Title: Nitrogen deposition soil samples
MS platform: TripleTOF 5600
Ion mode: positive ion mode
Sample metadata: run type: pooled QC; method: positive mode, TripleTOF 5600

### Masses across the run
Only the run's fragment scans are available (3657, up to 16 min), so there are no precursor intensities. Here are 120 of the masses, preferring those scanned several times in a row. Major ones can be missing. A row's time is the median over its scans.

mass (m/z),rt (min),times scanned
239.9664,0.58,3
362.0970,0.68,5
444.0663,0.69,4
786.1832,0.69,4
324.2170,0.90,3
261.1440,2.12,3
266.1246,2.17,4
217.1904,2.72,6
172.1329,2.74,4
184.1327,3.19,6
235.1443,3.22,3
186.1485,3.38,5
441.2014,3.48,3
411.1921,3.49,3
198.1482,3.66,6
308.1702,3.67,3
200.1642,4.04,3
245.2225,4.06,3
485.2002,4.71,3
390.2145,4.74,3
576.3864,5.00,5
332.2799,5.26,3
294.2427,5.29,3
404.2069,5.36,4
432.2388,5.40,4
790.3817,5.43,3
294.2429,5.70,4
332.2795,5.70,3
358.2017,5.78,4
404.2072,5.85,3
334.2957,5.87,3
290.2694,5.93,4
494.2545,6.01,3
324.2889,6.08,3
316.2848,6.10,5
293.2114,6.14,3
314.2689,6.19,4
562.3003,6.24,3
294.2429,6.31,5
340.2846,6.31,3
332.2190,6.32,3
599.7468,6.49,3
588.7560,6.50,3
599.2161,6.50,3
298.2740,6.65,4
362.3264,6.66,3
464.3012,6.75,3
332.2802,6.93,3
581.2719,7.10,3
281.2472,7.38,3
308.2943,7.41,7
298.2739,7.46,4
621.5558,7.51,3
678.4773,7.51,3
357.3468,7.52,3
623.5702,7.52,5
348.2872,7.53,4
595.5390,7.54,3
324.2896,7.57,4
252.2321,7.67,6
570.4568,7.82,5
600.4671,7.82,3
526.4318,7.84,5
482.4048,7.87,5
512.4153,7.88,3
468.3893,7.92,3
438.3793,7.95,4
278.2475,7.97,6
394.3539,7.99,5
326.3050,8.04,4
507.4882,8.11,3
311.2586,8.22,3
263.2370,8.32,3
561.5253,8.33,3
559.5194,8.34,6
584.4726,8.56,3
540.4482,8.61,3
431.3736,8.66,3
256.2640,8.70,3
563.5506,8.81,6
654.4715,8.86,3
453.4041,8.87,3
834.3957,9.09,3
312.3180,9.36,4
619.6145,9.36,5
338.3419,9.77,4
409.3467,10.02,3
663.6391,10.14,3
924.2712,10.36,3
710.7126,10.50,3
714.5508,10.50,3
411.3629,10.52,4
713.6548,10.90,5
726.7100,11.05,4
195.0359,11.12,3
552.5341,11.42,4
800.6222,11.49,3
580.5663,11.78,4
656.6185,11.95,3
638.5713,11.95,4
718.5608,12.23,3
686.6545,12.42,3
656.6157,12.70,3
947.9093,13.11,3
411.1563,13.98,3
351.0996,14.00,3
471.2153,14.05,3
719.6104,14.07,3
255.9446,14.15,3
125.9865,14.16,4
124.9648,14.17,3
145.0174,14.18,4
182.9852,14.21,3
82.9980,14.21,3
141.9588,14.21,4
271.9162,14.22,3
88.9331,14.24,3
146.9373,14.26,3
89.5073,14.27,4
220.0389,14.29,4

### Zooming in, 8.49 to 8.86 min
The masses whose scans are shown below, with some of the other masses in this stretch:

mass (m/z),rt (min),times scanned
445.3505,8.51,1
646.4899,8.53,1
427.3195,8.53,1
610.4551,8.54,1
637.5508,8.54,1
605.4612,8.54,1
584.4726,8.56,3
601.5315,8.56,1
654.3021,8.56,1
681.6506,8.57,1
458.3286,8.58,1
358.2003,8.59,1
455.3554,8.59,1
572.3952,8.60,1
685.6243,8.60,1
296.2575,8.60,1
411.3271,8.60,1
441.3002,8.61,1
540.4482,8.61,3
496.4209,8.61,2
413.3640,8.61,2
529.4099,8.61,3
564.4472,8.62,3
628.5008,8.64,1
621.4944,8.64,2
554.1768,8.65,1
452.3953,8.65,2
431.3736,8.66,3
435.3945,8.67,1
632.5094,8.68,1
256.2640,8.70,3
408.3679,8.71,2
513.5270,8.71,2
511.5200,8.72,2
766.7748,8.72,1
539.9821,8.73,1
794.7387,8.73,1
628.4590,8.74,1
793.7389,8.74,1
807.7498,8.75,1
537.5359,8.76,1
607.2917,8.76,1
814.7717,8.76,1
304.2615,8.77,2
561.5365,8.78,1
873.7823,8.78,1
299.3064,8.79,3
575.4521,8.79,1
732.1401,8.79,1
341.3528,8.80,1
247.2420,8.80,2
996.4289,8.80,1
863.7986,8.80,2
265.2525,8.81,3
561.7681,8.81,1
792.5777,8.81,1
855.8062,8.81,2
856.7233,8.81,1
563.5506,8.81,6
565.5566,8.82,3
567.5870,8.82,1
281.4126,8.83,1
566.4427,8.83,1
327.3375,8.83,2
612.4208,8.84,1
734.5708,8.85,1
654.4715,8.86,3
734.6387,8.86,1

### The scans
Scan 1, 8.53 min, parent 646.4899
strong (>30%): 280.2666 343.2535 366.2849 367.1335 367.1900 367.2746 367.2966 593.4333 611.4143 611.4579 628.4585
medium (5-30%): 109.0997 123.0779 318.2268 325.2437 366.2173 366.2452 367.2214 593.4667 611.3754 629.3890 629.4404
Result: No confident match or formula.

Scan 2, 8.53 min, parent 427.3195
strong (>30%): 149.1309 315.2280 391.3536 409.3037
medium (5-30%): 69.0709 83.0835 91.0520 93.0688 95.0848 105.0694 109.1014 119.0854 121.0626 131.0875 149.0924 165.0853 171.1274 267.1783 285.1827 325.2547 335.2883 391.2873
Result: By mass alone: 119.0854 C9H11+, 109.1014 C8H13+, 105.0694 C8H9+, 69.0709 C5H9+.

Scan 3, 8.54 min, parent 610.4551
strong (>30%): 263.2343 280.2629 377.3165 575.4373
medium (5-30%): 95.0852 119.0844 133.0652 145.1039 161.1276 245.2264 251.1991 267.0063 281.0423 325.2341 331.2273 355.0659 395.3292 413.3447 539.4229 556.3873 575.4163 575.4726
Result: Precursor loses H2O + NH3 to 575.4163. By mass alone: 95.0852 C7H11+.

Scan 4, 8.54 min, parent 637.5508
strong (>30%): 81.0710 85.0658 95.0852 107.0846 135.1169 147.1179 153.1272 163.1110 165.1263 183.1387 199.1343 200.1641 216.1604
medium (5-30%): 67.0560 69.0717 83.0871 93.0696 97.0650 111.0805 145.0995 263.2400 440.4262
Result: Best ion formula, uncertain: C38H73N2O5+. A better scan would help confirm this. (p = 0.72).
Annotated peaks: 216.1604 C11H22NO3+ | 200.1641 C11H22NO2+ | 199.1343 C11H19O3+ | 183.1387 C11H19O2+ | 163.1110 C11H15O+ | 153.1272 C10H17O+ | 147.1179 C11H15+ | 135.1169 C10H15+ | 111.0805 C7H11O+ | 107.0846 C8H11+ | 97.0650 C6H9O+ | 95.0852 C7H11+ | 93.0696 C7H9+ | 85.0658 C5H9O+ | 81.0710 C6H9+

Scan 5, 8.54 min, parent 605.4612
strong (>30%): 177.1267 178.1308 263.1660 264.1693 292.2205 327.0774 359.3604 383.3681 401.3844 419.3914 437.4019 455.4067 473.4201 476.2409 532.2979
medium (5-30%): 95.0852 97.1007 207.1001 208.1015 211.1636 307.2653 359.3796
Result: Precursor loses C5H8O4 to 473.4201. By mass alone: 97.1007 C7H13+, 95.0852 C7H11+.

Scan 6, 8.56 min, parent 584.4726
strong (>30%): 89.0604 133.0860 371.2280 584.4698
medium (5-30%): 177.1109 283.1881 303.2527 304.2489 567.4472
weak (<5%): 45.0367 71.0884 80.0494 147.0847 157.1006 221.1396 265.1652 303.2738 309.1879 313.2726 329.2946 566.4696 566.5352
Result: C30H66NO9+; most likely C30H62O9 as [M+NH4]+. No structure assigned. (p = 0.78).
Ranked candidates for C30H62O9 [M+NH4]+: CCCCCCCCCCCCCCOCCOCCOCCOCCOCCOCCOCCOCCO: 0.43 | CCCCCCCCCCCCC(C)OCCOCCOCCOCCOCCOCCOCCOCCO (in silico): 0.05 | none of these: 0.52
Annotated peaks: 584.4698 precursor | 567.4472 C30H63O9+ (NH3 lost) | 371.2280 C16H35O9+ | 304.2489 C16H34NO4+ | 303.2527 C17H35O4+ | 265.1652 C12H25O6+ | 133.0860 C6H13O3+ | 89.0604 C4H9O2+

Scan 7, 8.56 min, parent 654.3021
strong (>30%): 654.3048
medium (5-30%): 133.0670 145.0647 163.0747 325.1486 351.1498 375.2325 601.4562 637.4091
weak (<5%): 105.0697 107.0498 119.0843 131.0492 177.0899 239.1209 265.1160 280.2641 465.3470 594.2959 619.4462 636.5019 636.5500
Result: By mass alone: 107.0498 C7H7O+, 105.0697 C8H9+.

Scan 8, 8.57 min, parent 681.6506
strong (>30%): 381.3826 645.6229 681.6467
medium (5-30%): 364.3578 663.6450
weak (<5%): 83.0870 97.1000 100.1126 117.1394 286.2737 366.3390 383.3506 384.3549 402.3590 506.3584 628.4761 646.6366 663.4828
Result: C42H85N2O4+; most likely C42H84N2O4 as [M+H]+. No structure assigned.

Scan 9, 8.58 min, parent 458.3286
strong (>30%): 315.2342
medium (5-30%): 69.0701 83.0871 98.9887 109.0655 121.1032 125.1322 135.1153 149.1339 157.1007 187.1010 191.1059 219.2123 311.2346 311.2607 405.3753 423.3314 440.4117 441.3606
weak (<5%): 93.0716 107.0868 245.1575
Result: By mass alone: 157.1007 C12H13+, 125.1322 C9H17+, 109.0655 C7H9O+, 69.0701 C5H9+.

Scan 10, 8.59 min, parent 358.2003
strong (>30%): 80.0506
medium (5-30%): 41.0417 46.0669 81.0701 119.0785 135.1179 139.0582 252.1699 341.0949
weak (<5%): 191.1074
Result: Best ion formula, uncertain: C21H28NO4+. (p = 0.62).
Annotated peaks: 135.1179 C10H15+ | 81.0701 C6H9+ | 80.0506 C5H6N+

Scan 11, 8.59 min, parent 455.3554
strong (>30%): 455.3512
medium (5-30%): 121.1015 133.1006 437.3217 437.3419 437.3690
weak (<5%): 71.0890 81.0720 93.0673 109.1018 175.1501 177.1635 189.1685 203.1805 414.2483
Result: Best ion formula, uncertain: C30H47O3+. A better scan would help confirm this. (p = 0.83).
Ranked candidates for C30H46O3 [M+H]+: Ganoderic Acid Y, CC(=CCCC(C)C1CCC2(C)C3=CCC4C(C)(CCC(O)C4(C)C)C3=CCC12C)C(=O)O: 0.13 | Masticadienonic acid, CC(=CCCC(C)C1CCC2(C)C3=CCC4C(C)(C)C(=O)CCC4(C)C3CCC12C)C(=O)O: 0.04 | Astrahygrone, CC1CCC(C(C)C2CCC3(C)C4=C(CCC23C)C2(C)CCC(=O)C(C)(C)C2CC4)OC1=O: 0.03 | CC(=CCCC(C)C1CCC2(C)C3CCC4C(C)(C)C(=O)CCC4(C)C3=CCC12C)C(=O)O: 0.03 | none of these: 0.77
Annotated peaks: 455.3512 precursor | 437.3419 C30H45O2+ (H2O lost) | 203.1805 C15H23+ | 177.1635 C13H21+ | 133.1006 C10H13+ | 121.1015 C9H13+ | 109.1018 C8H13+

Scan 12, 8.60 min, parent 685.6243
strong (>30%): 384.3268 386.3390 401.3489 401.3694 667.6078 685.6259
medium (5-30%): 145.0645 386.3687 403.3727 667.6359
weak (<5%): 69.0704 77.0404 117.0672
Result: Best ion formula, uncertain: C44H81N2O3+. A better scan would help confirm this.

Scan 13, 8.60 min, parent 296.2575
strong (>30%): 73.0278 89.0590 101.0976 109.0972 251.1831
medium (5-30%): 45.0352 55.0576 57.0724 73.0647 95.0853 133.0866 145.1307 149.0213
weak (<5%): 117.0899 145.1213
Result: Best ion formula, uncertain: C18H34NO2+. The call may need more than this one scan. Much of the strong signal is not assigned to this ion.

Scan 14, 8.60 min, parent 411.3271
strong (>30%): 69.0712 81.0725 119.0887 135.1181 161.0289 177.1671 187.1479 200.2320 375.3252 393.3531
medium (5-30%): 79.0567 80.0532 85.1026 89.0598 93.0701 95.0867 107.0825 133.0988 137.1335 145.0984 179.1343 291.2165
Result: Best ion formula, uncertain: C28H43O2+. A better scan would help confirm this.

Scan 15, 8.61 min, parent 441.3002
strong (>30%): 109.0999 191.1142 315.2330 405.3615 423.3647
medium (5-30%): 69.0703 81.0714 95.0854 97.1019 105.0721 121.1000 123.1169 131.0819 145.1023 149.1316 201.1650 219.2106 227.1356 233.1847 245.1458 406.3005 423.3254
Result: Best ion formula, uncertain: C28H41O4+.

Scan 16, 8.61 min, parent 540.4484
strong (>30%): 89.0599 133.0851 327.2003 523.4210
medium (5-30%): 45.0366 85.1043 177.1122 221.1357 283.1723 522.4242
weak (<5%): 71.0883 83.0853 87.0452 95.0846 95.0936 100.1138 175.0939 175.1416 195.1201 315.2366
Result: C28H62NO8+; most likely C28H58O8 as [M+NH4]+. No structure assigned. (p = 0.85).
Ranked candidates for C28H58O8 [M+NH4]+: CCCCCCCCCCCCCCOCCOCCOCCOCCOCCOCCOCCO: 0.26 | CCCCCCCCCCCCC(C)OCCOCCOCCOCCOCCOCCOCCO (in silico): 0.06 | none of these: 0.68
Annotated peaks: 523.4210 C28H59O8+ (NH3 lost) | 327.2003 C14H31O8+

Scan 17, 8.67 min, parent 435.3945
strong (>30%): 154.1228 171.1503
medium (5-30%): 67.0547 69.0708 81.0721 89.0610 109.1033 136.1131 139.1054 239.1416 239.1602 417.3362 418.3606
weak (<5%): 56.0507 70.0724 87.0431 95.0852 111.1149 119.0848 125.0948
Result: Composition C27H51N2O2+; not identified further. (p = 1.00).
Annotated peaks: 171.1503 C9H19N2O+ | 154.1228 C9H16NO+ | 136.1131 C9H14N+ | 69.0708 C5H9+ | 67.0547 C5H7+

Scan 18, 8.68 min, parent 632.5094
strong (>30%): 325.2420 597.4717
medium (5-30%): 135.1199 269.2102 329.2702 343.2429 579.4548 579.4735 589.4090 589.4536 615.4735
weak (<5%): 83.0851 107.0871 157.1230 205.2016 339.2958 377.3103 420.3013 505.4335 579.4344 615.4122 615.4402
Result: Precursor loses H2O + NH3 to 597.4717. Ranked ion formulas (unconfirmed): C35H70NO8+, score 0.45.

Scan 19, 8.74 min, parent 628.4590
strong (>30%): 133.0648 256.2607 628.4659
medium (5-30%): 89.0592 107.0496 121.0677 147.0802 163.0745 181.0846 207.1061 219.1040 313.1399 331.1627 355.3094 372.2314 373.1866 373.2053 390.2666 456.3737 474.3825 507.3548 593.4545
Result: Best ion formula, uncertain: C31H66NO11+. The call may need more than this one scan.

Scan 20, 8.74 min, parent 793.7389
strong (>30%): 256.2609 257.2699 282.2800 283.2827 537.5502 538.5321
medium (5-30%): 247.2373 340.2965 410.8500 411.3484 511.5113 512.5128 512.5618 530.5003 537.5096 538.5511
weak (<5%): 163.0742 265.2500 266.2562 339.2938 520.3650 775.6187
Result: Best ion formula, uncertain: C49H97N2O5+. (p = 0.53).
Ranked candidates for C49H93NO5 [M+NH4]+: CCCCCCCCCCCCCC=CC(O)C(CO)NC(=O)CCCCCCCC=CCCCCCOC(=O)CCCCCCCCCCCCCCC: 0.15 | CCCCCCCCCCCCCC=CC(O)C(CO)NC(=O)CCCCCC=CCCCCCCCCOC(=O)CCCCCCCCCCCCCC: 0.05 | CCCCCCCCCCCCCCCCC(=O)OCCCCCCCCC=CCC=CCCC(=O)NC(CO)C(O)CCCCCCCCCCCCC: 0.04 | CCCCCCCCCCCCCC=CC(O)C(CO)NC(=O)CCCC=CCCCCCCOC(=O)CCCCCCCCCCCCCCCCCC: 0.04 | CCCCCCCCCCCCCC=CC(O)C(CO)NC(=O)CCCCCCCC=CCCCCOC(=O)CCCCCCCCCCCCCCCC: 0.04 | none of these: 0.68
Annotated peaks: 511.5113 C33H67O3+ | 411.3484 C25H47O4+ | 282.2800 C18H36NO+ | 247.2373 C13H31N2O2+

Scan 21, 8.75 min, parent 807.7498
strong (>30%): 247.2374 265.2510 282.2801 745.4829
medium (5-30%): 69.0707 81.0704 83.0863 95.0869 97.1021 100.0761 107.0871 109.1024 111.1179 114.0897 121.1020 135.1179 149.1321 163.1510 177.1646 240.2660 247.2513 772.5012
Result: By mass alone: 149.1321 C11H17+, 135.1179 C10H15+, 121.1020 C9H13+, 111.1179 C8H15+, 109.1024 C8H13+, 97.1021 C7H13+, 83.0863 C6H11+, 81.0704 C6H9+, 69.0707 C5H9+.

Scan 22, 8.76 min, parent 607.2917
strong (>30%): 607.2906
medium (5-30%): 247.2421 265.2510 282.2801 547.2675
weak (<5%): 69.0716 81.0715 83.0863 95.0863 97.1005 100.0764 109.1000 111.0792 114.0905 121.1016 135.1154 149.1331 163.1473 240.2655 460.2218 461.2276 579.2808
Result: By mass alone: 149.1331 C11H17+, 121.1016 C9H13+, 100.0764 C5H10NO+, 97.1005 C7H13+, 95.0863 C7H11+, 83.0863 C6H11+.

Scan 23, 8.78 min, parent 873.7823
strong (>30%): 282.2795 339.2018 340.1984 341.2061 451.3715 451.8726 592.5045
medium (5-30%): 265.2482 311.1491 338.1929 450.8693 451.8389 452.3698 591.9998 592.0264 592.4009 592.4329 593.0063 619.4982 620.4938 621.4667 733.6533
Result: Best ion formula, uncertain: C56H103O6+. The selected precursor is its M+2 isotope peak.

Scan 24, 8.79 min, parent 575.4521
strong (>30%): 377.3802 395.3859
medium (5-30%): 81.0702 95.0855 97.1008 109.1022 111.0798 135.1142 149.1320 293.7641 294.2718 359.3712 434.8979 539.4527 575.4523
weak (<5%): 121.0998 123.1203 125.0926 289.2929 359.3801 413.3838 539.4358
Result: C32H63O8+; most likely C32H62O8 as [M+H]+. No structure assigned. (p = 0.94).
Ranked candidates for C32H62O8 [M+H]+: 1-(O-Glucopyranosyl)-3-keto-25R-hexacosanol, CC(O)CCCCCCCCCCCCCCCCCCCCCC(=O)CCOC1OC(CO)C(O)C(O)C1O: 0.32 | none of these: 0.68
Annotated peaks: 575.4523 precursor | 395.3859 C26H51O2+ | 377.3802 C26H49O+ | 149.1320 C11H17+ | 111.0798 C7H11O+ | 109.1022 C8H13+ | 97.1008 C7H13+ | 95.0855 C7H11+ | 81.0702 C6H9+

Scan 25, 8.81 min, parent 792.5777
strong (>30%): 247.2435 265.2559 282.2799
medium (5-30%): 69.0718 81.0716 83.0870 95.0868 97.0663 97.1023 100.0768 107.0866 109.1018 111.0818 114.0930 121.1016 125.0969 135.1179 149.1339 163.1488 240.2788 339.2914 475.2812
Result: Best ion formula, uncertain: C42H83NO10P+. (p = 0.77).
Annotated peaks: 475.2812 C24H44O7P+ | 339.2914 C21H39O3+ | 282.2799 C18H36NO+ | 247.2435 C18H31+ | 163.1488 C12H19+ | 135.1179 C10H15+ | 125.0969 C8H13O+ | 121.1016 C9H13+ | 109.1018 C8H13+ | 107.0866 C8H11+ | 100.0768 C5H10NO+ | 97.1023 C7H13+

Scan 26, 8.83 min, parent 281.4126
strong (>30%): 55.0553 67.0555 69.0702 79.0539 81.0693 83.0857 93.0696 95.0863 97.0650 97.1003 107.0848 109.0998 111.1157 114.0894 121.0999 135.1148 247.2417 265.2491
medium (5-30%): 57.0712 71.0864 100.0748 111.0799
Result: By mass alone: 81.0693 C6H9+, 79.0539 C6H7+, 71.0864 C5H11+, 69.0702 C5H9+, 55.0553 C4H7+.

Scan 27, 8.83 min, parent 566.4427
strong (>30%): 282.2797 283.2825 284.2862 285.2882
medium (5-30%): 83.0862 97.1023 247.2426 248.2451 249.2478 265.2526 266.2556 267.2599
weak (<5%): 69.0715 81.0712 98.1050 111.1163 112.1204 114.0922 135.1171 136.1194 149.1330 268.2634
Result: By mass alone: 97.1023 C7H13+, 83.0862 C6H11+.

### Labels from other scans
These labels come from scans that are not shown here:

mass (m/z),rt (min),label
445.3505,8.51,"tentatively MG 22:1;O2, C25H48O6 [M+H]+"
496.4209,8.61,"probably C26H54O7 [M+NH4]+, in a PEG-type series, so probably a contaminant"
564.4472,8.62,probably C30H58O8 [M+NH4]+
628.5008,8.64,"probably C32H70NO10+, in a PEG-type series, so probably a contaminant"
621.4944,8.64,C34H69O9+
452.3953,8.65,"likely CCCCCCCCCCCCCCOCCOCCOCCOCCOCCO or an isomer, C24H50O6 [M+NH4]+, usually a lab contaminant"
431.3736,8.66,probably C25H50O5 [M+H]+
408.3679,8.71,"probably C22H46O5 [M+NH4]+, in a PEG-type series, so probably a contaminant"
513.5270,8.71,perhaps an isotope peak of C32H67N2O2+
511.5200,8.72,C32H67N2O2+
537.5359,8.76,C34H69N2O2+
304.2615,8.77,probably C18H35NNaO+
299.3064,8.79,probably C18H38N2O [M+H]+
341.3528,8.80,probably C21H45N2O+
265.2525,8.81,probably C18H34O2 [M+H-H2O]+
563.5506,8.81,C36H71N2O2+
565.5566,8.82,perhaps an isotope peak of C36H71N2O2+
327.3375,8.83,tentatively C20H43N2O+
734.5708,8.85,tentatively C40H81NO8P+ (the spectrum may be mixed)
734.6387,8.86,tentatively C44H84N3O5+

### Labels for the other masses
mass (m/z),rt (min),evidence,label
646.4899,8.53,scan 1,not assigned
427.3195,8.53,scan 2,not assigned
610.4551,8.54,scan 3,not assigned
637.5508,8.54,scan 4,tentatively C38H73N2O5+
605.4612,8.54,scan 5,not assigned
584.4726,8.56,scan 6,"probably C30H62O9 [M+NH4]+, in a PEG-type series, so probably a contaminant"
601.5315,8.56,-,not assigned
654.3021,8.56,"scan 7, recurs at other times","not assigned (perhaps background, or a peak's tail)"
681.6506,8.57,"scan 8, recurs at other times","probably C42H84N2O4 [M+H]+ (perhaps background, or a peak's tail)"
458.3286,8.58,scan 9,not assigned
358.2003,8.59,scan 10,tentatively C21H28NO4+
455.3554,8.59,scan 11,tentatively C30H47O3+
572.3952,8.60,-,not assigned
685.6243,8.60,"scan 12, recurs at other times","tentatively C44H81N2O3+ (perhaps background, or a peak's tail)"
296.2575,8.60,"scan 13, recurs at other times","tentatively C18H34NO2+ (the spectrum may be mixed) (perhaps background, or a peak's tail)"
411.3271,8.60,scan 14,tentatively C28H43O2+
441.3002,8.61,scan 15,tentatively C28H41O4+
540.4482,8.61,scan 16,"probably C28H58O8 [M+NH4]+, in a PEG-type series, so probably a contaminant"
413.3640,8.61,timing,probably [M+H-H2O]+ of the molecule that gives 431.3736 (C25H50O5)
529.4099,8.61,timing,probably [M+H-H2O]+ of the molecule that gives 564.4472 (C30H58O8)
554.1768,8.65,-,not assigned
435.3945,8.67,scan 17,C27H51N2O2+
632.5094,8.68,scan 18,not assigned
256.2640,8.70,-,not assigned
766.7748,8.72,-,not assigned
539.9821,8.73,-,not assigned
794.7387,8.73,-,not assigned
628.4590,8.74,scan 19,tentatively C31H66NO11+
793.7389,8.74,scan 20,tentatively C49H97N2O5+
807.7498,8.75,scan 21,not assigned
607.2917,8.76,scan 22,not assigned
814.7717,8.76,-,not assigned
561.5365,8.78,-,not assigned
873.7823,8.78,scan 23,perhaps an isotope peak of C56H103O6+
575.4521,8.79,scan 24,probably C32H62O8 [M+H]+
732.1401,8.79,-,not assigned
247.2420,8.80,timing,probably [M+H-2H2O]+ of the molecule that gives 265.2525 (C18H34O2)
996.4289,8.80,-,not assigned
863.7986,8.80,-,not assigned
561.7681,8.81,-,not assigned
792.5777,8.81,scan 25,tentatively C42H83NO10P+
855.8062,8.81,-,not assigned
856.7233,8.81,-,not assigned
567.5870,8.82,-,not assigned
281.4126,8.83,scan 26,not assigned
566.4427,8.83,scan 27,not assigned
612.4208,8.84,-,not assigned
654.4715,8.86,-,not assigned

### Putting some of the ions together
- At 8.62 min, 2 masses probably come from one molecule, C30H58O8: 564.4472 [M+NH4]+ and 529.4099 [M+H-H2O]+.
- At 8.66 min, 2 masses probably come from one molecule, C25H50O5: 431.3736 [M+H]+ and 413.3640 [M+H-H2O]+.
- At 8.81 min, 2 masses probably come from one molecule, C18H34O2: 265.2525 [M+H-H2O]+ and 247.2420 [M+H-2H2O]+.